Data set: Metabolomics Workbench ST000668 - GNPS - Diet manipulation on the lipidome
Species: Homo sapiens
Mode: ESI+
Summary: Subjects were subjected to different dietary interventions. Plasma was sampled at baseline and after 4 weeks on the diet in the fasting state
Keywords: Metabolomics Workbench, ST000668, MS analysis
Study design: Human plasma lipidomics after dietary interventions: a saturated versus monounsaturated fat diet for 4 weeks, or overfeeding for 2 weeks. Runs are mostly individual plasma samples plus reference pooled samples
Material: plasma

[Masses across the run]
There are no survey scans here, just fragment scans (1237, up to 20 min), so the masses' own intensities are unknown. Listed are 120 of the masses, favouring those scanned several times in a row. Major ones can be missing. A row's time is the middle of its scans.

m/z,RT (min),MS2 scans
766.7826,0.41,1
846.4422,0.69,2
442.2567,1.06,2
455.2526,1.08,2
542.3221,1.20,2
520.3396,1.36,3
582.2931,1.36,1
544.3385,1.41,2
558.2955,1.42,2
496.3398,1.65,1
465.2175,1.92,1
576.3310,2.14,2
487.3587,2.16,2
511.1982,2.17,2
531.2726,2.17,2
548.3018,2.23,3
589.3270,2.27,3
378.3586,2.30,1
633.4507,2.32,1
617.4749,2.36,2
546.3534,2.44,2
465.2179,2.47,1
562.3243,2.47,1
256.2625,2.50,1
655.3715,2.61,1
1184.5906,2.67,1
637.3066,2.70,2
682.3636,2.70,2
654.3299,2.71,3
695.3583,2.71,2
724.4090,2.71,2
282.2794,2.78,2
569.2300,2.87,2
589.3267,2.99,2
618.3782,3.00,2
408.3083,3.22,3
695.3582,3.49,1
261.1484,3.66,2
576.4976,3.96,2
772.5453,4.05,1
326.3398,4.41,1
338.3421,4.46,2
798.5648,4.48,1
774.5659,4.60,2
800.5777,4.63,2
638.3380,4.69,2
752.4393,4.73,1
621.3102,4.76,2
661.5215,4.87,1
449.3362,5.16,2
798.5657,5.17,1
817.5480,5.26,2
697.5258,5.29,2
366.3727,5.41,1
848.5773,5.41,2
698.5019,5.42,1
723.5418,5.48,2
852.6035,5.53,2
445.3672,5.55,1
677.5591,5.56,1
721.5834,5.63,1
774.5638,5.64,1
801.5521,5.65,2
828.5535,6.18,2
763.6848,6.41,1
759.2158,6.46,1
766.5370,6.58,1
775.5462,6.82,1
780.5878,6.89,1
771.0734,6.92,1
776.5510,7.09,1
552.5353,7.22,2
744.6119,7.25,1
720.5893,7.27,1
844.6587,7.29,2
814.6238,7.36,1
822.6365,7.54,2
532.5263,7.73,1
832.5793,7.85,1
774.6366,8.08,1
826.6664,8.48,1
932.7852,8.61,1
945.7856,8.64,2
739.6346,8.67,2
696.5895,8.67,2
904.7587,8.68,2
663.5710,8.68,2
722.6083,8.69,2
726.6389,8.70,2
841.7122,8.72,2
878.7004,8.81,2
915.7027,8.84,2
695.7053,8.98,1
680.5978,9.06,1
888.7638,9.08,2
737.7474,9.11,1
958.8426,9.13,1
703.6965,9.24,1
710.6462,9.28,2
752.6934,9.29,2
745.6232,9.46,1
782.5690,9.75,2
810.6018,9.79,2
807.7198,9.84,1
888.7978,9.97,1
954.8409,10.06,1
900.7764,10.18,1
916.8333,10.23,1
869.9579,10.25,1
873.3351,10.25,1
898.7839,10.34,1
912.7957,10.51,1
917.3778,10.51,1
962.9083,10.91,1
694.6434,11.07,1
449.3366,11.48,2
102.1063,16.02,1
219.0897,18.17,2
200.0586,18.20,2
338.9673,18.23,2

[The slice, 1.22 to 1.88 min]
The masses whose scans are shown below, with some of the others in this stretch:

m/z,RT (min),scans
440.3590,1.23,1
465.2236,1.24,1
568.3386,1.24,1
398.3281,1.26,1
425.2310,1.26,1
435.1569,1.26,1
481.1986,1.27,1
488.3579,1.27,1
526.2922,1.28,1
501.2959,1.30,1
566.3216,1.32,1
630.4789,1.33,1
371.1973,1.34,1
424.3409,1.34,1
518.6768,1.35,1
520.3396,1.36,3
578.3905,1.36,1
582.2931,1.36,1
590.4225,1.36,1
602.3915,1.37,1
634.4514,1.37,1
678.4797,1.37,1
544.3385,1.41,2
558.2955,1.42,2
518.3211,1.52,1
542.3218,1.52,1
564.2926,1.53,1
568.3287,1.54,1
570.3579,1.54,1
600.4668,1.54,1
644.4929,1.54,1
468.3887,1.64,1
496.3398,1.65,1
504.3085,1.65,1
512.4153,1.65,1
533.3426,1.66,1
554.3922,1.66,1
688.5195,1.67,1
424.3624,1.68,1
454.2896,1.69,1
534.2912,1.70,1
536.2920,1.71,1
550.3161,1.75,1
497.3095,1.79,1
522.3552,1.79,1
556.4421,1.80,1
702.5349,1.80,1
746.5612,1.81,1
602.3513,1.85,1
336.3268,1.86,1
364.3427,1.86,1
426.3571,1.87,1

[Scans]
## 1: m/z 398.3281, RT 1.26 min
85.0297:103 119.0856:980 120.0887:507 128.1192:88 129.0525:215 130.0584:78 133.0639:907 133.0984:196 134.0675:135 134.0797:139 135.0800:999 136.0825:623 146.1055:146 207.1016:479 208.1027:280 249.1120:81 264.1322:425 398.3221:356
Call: Best ion formula, uncertain: C23H44NO4+. Confidence 0.57.
Peak formulas, by exact mass:
119.0856 = C9H11+
133.0639 = C9H9O+
135.0800 = C9H11O+
207.1016 = C12H15O3+
398.3221 = C23H44NO4+ (precursor)

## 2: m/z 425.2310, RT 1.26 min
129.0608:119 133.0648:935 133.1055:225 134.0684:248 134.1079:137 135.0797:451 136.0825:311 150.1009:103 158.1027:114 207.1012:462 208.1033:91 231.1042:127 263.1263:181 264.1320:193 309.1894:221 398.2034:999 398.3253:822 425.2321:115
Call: Unknown.

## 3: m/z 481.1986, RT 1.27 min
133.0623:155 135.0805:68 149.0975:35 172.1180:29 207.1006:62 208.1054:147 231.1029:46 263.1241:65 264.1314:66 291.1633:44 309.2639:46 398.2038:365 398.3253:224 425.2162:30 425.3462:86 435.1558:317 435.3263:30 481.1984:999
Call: Precursor loses C2H6O to 435.1558.

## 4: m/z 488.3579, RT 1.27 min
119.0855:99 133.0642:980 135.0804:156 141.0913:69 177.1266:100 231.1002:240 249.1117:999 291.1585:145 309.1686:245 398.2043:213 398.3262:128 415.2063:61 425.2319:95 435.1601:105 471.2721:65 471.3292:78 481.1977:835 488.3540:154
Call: Low-mass fragments fit 141.0913 C8H13O2+, 119.0855 C9H11+.

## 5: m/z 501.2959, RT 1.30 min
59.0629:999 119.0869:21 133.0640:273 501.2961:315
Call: Best ion formula, uncertain: C28H41N2O6+. Another ion of the same compound would help confirm this. Some main peaks are unassigned, so the spectrum may be mixed.

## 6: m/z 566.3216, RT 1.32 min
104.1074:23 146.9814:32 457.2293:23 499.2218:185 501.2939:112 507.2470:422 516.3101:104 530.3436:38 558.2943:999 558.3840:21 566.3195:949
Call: Ion formula C28H50NNaO7P+; adduct and structure open.

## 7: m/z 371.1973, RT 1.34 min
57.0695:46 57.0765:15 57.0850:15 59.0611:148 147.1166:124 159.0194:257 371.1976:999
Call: Tentative formulas, best first: C21H27N2O4+ 0.38. Low-mass fragments fit 147.1166 C11H15+, 59.0611 C2H7N2+, 57.0695 C4H9+.

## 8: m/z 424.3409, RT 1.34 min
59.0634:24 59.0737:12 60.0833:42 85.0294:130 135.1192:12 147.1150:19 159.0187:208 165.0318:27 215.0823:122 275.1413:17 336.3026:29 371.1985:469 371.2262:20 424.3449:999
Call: Best ion formula, uncertain: C25H46NO4+. A better scan would help confirm this.

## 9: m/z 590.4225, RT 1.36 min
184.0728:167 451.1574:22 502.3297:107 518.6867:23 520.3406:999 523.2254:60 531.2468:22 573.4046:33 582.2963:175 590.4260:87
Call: Tentative formulas, best first: C38H56NO4+ 0.12.

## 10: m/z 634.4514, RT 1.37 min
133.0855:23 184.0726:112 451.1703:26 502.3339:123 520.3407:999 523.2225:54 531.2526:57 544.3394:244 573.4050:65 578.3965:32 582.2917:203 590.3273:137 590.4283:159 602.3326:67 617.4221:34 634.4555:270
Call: Tentatively Nonoxynol-9, CCCCCCCCCc1ccc(OCCOCCOCCOCCOCCOCCOCCOCCOCCO)cc1 or a related isomer (C33H60O10, [M+NH4]+). A better scan would help confirm this. Confidence 0.67.
Ranked candidates for C33H60O10 [M+NH4]+:
Nonoxynol-9, CCCCCCCCCc1ccc(OCCOCCOCCOCCOCCOCCOCCOCCOCCO)cc1 (0.46)
CCC(C)CC(C)(CC)c1ccc(OCCOCCOCCOCCOCCOCCOCCOCCOCCO)cc1 (0.09)
CCC(C)CCC(CC)c1ccc(OCCOCCOCCOCCOCCOCCOCCOCCOCCO)cc1 (0.08)
CCCCCC(C)(CC)c1ccc(OCCOCCOCCOCCOCCOCCOCCOCCOCCO)cc1 (0.04)
CCCCCCC(C)(C)c1ccc(OCCOCCOCCOCCOCCOCCOCCOCCOCCO)cc1 (0.04)
none of these (0.29)
Peak formulas, by exact mass:
520.3407 = C30H48O7+•
590.4283 = C31H60NO9+
634.4555 = C33H64NO10+ (precursor)

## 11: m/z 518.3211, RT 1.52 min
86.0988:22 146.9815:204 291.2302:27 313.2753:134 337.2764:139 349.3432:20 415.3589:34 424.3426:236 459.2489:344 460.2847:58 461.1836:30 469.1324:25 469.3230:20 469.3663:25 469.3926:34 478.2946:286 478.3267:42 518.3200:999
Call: Tentatively the lipid LPC 16:0 (C24H50NO7P, [M+Na]+). A better scan would help confirm this. Confidence 0.70.
Peak formulas, by exact mass:
146.9815 = C2H5NaO4P+
291.2302 = C17H32NaO2+
313.2753 = C19H37O3+
349.3432 = C22H46NaO+
424.3426 = C23H47NNaO4+
459.2489 = C21H41NaO7P+
518.3200 = C24H50NNaO7P+ (precursor)

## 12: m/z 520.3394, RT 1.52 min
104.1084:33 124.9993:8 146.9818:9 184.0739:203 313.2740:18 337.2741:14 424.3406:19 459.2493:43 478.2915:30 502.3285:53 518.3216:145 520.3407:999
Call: Tentatively the lipid LPC 18:2 (C26H50NO7P, [M+H]+). Confidence 0.52.
Peak formulas, by exact mass:
124.9993 = C2H6O4P+
184.0739 = C5H15NO4P+
313.2740 = C19H37O3+
337.2741 = C21H37O3+
424.3406 = C25H46NO4+
478.2915 = C23H45NO7P+
502.3285 = C26H49NO6P+
520.3407 = C26H51NO7P+ (precursor)

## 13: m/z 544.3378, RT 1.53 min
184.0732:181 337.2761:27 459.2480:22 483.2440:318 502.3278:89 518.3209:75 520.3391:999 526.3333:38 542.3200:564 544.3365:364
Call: Likely formula C28H50NO7P ([M+H]+, ion C28H51NO7P+).

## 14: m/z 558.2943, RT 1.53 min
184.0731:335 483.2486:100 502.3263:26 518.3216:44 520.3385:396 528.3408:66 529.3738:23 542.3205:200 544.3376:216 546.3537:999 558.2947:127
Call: Comes out with scan 12, and the two masses fit one molecule, C26H50NO7P, as [M+H]+ there and [M+K]+ here. So this ion is probably C26H50KNO7P+.

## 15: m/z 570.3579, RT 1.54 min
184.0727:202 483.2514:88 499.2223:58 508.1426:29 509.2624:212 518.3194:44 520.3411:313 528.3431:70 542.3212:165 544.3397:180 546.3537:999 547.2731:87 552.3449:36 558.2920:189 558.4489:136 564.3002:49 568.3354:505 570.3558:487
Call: Best ion formula, uncertain: C30H53NO7P+.

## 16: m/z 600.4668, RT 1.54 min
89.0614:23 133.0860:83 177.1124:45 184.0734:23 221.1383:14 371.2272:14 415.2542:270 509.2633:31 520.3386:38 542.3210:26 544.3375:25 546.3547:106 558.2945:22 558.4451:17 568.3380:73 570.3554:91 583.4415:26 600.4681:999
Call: Tentatively Polidocanol, CCCCCCCCCCCCOCCOCCOCCOCCOCCOCCOCCOCCOCCO or a related isomer (C30H62O10, [M+NH4]+). A better scan would help confirm this. Confidence 0.52.
Peak formulas, by exact mass:
133.0860 = C6H13O3+
177.1124 = C8H17O4+
221.1383 = C10H21O5+
371.2272 = C16H35O9+
415.2542 = C18H39O10+
583.4415 = C30H63O10+
600.4681 = C30H66NO10+ (precursor)

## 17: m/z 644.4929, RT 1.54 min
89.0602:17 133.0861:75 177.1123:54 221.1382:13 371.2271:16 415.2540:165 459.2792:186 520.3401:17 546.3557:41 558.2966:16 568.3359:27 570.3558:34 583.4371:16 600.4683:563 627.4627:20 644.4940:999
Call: Ion formula C32H70NO11+; adduct and structure open. A better scan would help confirm this.

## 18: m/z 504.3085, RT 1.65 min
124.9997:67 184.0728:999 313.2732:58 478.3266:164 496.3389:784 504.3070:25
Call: Best ion formula, uncertain: C25H47NO7P+. Confidence 0.84. Likely class: Glycerophospholipids.
Peak formulas, by exact mass:
124.9997 = C2H6O4P+
184.0728 = C5H15NO4P+
313.2732 = C19H37O3+
504.3070 = C25H47NO7P+ (precursor)

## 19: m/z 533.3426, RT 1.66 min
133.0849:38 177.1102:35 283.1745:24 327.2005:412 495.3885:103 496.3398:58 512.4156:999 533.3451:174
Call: Best ion formula, uncertain: C26H54KO8+. Another ion of the same compound would help confirm this. Some main peaks are unassigned, so the spectrum may be mixed.

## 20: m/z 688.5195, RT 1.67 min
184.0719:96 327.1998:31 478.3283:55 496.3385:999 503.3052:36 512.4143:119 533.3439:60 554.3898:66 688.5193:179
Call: Best ion formula, uncertain: C34H74NO12+. A better scan would help confirm this. Some main peaks are unassigned, so the spectrum may be mixed.

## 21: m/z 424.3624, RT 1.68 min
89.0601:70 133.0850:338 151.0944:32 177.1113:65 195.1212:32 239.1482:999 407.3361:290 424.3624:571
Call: Likely Laureth-5, CCCCCCCCCCCCOCCOCCOCCOCCOCCO or a close isomer (C22H46O6, [M+NH4]+). Confidence 0.78.
Peak formulas, by exact mass:
239.1482 = C10H23O6+
407.3361 = C22H47O6+
424.3624 = C22H50NO6+ (precursor)

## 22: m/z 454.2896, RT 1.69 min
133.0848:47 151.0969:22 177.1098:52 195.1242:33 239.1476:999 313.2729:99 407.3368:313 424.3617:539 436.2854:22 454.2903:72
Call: Best ion formula, uncertain: C21H45NO7P+. A better scan would help confirm this.

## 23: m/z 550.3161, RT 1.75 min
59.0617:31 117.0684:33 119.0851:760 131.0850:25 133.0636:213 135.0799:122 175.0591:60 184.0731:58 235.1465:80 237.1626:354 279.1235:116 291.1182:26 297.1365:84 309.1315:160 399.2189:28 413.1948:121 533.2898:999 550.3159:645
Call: Precursor loses NH3 to 533.2898. Low-mass fragments fit 119.0851 C9H11+.

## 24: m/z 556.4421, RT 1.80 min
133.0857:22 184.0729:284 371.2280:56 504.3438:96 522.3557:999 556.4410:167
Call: Ion formula C28H62NO9+; adduct and structure open. A better scan would help confirm this. Some main peaks are unassigned, so the spectrum may be mixed.

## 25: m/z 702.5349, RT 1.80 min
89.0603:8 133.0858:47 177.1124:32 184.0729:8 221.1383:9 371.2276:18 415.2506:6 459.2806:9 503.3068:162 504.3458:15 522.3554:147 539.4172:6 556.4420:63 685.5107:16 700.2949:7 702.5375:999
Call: Best ion formula, uncertain: C35H76NO12+. Confidence 0.61.
Ranked candidates for C35H72O12 [M+NH4]+:
CCCCCCCCCCCCCOCCOCCOCCOCCOCCOCCOCCOCCOCCOCCOCCO (0.17)
CCCCCCCCCCCC(C)OCCOCCOCCOCCOCCOCCOCCOCCOCCOCCOCCO (in silico) (0.06)
none of these (0.77)
Peak formulas, by exact mass:
89.0603 = C4H9O2+
133.0858 = C6H13O3+
177.1124 = C8H17O4+
221.1383 = C10H21O5+
371.2276 = C16H35O9+
459.2806 = C20H43O11+
503.3068 = C22H47O12+
539.4172 = C28H59O9+
685.5107 = C35H73O12+
702.5375 = C35H76NO12+ (precursor)

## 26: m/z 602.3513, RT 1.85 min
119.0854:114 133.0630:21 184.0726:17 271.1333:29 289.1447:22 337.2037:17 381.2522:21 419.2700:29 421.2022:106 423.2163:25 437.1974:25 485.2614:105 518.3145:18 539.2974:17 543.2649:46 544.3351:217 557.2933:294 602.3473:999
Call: Precursor loses C2H7N to 557.2933. Low-mass fragments fit 119.0854 C9H11+.

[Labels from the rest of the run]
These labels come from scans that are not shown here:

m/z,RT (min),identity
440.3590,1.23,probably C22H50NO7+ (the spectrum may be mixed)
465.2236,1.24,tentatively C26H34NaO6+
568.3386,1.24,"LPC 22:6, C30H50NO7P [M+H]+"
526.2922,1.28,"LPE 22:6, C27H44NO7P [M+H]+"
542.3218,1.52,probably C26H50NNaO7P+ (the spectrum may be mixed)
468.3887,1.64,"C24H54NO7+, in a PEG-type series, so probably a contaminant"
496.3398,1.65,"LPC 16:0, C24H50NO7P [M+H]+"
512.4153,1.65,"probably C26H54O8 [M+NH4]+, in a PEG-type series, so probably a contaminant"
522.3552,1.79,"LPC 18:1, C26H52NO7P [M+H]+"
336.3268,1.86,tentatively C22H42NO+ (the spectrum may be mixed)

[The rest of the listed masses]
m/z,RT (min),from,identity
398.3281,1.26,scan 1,tentatively C23H44NO4+
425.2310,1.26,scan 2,unknown
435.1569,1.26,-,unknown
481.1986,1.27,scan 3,unknown
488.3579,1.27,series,"likely a PEG-type polymer or detergent, in a series 44.026 Da apart in neutral mass"
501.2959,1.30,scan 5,tentatively C28H41N2O6+ (the spectrum may be mixed)
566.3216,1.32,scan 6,probably C28H50NNaO7P+
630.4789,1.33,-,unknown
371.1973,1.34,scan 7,unknown
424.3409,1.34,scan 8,tentatively C25H46NO4+
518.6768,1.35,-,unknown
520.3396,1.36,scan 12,"tentatively LPC 18:2, C26H50NO7P [M+H]+"
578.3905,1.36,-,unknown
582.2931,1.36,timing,probably [M+K]+ of the molecule that gives 544.3385 (C28H50NO7P)
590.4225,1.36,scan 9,unknown
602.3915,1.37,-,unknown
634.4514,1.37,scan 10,"tentatively Nonoxynol-9 or an isomer, C33H60O10 [M+NH4]+, usually a lab contaminant"
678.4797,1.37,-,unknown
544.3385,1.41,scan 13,probably C28H50NO7P [M+H]+
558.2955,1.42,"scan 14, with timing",probably [M+K]+ of the molecule that gives 520.3396 (tentatively LPC 18:2)
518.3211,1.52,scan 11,"tentatively LPC 16:0, C24H50NO7P [M+Na]+"
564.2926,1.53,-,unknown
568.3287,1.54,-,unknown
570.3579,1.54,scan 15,tentatively C30H53NO7P+
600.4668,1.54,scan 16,"tentatively Polidocanol or an isomer, C30H62O10 [M+NH4]+, usually a lab contaminant"
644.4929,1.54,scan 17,"probably C32H70NO11+, in a PEG-type series, so probably a contaminant"
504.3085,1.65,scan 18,tentatively C25H47NO7P+
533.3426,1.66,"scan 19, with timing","probably [M+K]+ of the molecule that gives 512.4153 (C26H54O8), in a PEG-type series, so probably a contaminant"
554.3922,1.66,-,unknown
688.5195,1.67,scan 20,"tentatively C34H74NO12+ (the spectrum may be mixed), in a PEG-type series, so probably a contaminant"
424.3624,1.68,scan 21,"likely Laureth-5 or an isomer, C22H46O6 [M+NH4]+, usually a lab contaminant"
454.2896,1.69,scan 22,tentatively C21H45NO7P+
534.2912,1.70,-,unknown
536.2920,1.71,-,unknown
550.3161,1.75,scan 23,unknown
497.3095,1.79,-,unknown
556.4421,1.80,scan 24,"probably C28H62NO9+ (the spectrum may be mixed), in a PEG-type series, so probably a contaminant"
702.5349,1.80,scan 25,"tentatively C35H76NO12+, in a PEG-type series, so probably a contaminant"
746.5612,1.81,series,"likely a PEG-type polymer or detergent, in a series 44.026 Da apart in neutral mass"
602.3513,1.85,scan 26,unknown
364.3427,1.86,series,"likely a PEG-type polymer or detergent, in a series 44.026 Da apart in neutral mass"
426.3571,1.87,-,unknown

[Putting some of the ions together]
- At 1.36 min, 2 masses probably come from one molecule, tentatively LPC 18:2 (C26H50NO7P): 520.3396 [M+H]+ and 558.2955 [M+K]+.
- At 1.41 min, 2 masses probably come from one molecule, C28H50NO7P: 544.3385 [M+H]+ and 582.2931 [M+K]+.
- At 1.65 min, 2 masses probably come from one molecule, C26H54O8, in a PEG-type series, so probably a contaminant: 512.4153 [M+NH4]+ and 533.3426 [M+K]+.